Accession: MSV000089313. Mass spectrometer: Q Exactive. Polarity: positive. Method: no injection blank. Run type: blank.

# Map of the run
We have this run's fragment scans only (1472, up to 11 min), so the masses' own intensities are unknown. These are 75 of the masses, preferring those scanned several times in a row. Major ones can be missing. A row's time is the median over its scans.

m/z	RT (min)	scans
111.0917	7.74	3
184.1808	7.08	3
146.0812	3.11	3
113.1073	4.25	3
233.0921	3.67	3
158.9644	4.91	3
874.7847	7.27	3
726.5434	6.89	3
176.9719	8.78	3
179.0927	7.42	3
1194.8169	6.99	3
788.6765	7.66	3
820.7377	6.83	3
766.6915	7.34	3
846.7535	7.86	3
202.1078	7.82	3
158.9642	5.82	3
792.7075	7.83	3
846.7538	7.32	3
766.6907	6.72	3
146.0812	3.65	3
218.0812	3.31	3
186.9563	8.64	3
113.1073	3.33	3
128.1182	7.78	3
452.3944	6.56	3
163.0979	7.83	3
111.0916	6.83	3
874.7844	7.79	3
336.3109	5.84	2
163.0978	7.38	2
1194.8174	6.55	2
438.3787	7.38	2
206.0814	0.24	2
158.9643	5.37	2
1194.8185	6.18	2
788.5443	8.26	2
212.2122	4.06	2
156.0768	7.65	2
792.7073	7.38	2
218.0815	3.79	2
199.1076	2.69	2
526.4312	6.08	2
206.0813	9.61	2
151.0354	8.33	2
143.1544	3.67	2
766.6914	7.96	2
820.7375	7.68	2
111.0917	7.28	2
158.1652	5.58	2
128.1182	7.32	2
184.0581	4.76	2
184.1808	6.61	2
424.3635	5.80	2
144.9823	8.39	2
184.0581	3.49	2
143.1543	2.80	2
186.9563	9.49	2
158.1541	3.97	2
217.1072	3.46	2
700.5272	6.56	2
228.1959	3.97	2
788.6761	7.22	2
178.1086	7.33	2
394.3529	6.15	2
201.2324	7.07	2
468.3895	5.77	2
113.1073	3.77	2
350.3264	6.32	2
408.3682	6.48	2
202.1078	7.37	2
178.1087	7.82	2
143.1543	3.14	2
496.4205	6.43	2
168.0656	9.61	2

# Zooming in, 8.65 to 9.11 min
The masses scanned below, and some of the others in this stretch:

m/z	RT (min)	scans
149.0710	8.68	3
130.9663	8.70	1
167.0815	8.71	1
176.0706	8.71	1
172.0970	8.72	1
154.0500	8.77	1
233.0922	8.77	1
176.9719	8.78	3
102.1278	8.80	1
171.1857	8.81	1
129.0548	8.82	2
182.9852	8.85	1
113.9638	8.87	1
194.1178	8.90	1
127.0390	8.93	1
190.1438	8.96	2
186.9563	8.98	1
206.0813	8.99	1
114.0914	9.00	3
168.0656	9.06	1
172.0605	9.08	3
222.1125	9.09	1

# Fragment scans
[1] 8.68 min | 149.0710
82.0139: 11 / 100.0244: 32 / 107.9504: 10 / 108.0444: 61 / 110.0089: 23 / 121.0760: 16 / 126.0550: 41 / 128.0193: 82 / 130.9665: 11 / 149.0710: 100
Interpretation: Composition C8H9N2O+; not identified further. A better scan would help confirm this. Much of the strong signal is not assigned to this ion.

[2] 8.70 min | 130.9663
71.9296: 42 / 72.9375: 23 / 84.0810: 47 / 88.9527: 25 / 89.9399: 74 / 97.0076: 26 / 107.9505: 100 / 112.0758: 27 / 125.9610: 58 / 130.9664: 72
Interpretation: Reads as iron adduct ion (FeC2H5NO2+).

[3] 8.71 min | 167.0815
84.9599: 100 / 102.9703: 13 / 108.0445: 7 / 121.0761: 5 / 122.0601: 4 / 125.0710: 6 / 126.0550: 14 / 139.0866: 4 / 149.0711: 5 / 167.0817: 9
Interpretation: Likely formula C8H10N2O2 ([M+H]+, ion C8H11N2O2+). Much of the strong signal is not assigned to this ion.

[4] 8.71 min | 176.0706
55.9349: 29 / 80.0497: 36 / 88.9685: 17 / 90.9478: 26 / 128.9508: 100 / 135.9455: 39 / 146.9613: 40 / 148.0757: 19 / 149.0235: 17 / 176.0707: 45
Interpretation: Tentative composition C10H10NO2+. Possibly formed in the source. Much of the strong signal is not assigned to this ion.

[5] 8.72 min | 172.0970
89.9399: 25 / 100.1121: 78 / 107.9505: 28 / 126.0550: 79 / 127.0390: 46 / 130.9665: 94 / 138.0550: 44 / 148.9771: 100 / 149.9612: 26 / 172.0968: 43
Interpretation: Composition C8H14NO3+; not identified further.
Fragment ions: 100.1121: C6H14N+ | 126.0550: C6H8NO2+ | 127.0390: C6H7O3+ | 138.0550: C7H8NO2+ | 172.0968: C8H14NO3+ precursor

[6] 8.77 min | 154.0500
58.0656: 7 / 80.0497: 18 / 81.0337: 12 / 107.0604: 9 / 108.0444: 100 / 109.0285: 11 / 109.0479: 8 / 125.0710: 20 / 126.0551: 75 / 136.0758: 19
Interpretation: Likely formula C7H7NO3 ([M+H]+, ion C7H8NO3+).
Fragment ions: 80.0497: C5H6N+ | 81.0337: C5H5O+ | 108.0444: C6H6NO+ | 109.0285: C6H5O2+ | 126.0551: C6H8NO2+

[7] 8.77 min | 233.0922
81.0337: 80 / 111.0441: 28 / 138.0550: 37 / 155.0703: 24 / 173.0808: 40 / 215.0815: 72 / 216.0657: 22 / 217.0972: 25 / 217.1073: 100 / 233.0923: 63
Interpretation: Composition C12H13N2O3+; not identified further.
Fragment ions: 81.0337: C5H5O+ | 111.0441: C6H7O2+ | 138.0550: C7H8NO2+ | 155.0703: C8H11O3+ | 215.0815: C12H11N2O2+ | 216.0657: C12H10NO3+ | 233.0923: C12H13N2O3+ precursor

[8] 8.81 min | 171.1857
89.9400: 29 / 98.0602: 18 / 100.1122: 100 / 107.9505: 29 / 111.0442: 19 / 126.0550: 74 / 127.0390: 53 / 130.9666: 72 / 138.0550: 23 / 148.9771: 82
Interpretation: Tentative composition C10H23N2+. This spectrum alone may not be enough to confirm it. Much of the strong signal is not assigned to this ion.

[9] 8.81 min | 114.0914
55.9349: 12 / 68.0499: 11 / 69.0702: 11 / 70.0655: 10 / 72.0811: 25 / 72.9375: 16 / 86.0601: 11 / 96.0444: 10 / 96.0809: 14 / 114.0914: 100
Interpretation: Likely formula C6H11NO ([M+H]+, ion C6H12NO+).
Structure candidates for C6H11NO [M+H]+, most likely first: 0.19 Caprolactam, OC1=NCCCCC1 | 0.05 3-iminohexan-2-one, CCCC(=N)C(C)=O | 0.76 none of these
Fragment ions: 68.0499: C4H6N+ | 69.0702: C5H9+ | 70.0655: C4H8N+ | 72.0811: C4H10N+ | 86.0601: C4H8NO+ | 96.0809: C6H10N+ | 114.0914: C6H12NO+ precursor

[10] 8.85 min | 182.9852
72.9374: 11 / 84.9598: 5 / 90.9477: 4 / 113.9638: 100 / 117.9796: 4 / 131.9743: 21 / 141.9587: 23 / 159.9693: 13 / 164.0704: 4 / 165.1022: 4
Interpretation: Reads as inorganic or metal-containing ion.

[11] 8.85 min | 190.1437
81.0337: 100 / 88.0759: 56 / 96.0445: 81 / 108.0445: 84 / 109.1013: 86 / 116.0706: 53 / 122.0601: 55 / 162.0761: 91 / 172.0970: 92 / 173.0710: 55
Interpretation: Composition C9H20NO3+; not identified further.

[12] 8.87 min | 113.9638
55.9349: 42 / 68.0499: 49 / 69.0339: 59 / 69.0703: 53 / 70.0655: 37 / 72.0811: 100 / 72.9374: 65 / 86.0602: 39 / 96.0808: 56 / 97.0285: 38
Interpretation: Reads as iron adduct ion (FeC2H4NO+). A better scan would help confirm this.

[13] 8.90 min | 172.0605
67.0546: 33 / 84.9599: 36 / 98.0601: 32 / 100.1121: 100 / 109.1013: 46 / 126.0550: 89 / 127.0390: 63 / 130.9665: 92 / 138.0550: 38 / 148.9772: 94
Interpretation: Tentative composition C7H10NO4+. A better scan would help confirm this. Much of the strong signal is not assigned to this ion.

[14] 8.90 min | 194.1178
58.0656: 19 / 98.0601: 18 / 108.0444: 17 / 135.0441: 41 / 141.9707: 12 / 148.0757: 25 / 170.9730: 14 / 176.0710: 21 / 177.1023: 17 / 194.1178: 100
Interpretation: Likely formula C11H15NO2 ([M+H]+, ion C11H16NO2+).
Fragment ions: 58.0656: C3H8N+ | 98.0601: C5H8NO+ | 108.0444: C6H6NO+ | 135.0441: C8H7O2+ | 148.0757: C9H10NO+ | 194.1178: C11H16NO2+ precursor

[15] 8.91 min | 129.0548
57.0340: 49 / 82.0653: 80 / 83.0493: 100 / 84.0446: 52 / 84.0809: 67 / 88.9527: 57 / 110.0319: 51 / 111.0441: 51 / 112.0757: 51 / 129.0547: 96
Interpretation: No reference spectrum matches. Formula: undetermined. Losses from the precursor: H2O to 111.0441, CH2O2 to 83.0493. Low-mass fragments fit 111.0441 C6H7O2+, 84.0446 C4H6NO+, 83.0493 C5H7O+, 57.0340 C3H5O+. Commonly read as 84.0446 (glutamate or glutamine fragment), though other structures fit.

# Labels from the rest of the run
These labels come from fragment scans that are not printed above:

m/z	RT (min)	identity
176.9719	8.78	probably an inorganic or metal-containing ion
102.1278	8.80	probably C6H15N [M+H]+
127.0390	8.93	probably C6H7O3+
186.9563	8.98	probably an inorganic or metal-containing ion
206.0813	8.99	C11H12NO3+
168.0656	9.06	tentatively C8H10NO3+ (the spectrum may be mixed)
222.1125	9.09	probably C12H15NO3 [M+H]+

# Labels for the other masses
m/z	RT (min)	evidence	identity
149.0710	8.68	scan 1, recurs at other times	probably C8H9N2O+ (the spectrum may be mixed) (perhaps background, or a peak's tail)
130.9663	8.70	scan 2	probably an iron adduct ion
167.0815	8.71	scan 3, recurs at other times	probably C8H10N2O2 [M+H]+ (the spectrum may be mixed) (perhaps background, or a peak's tail)
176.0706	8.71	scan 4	tentatively C10H10NO2+ (the spectrum may be mixed)
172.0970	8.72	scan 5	C8H14NO3+
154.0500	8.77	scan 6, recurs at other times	probably C7H7NO3 [M+H]+ (perhaps background, or a peak's tail)
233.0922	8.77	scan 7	C12H13N2O3+
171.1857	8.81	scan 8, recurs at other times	tentatively C10H23N2+ (the spectrum may be mixed) (perhaps background, or a peak's tail)
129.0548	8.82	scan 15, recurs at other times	no label (perhaps background, or a peak's tail)
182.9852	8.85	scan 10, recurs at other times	probably an inorganic or metal-containing ion (perhaps background, or a peak's tail)
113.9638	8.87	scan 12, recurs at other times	probably an iron adduct ion (perhaps background, or a peak's tail)
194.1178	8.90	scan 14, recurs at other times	probably C11H15NO2 [M+H]+ (perhaps background, or a peak's tail)
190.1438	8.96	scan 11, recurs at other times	probably C9H20NO3+ (perhaps background, or a peak's tail)
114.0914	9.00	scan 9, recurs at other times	probably C6H11NO [M+H]+ (perhaps background, or a peak's tail)
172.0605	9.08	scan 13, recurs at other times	tentatively C7H10NO4+ (the spectrum may be mixed) (perhaps background, or a peak's tail)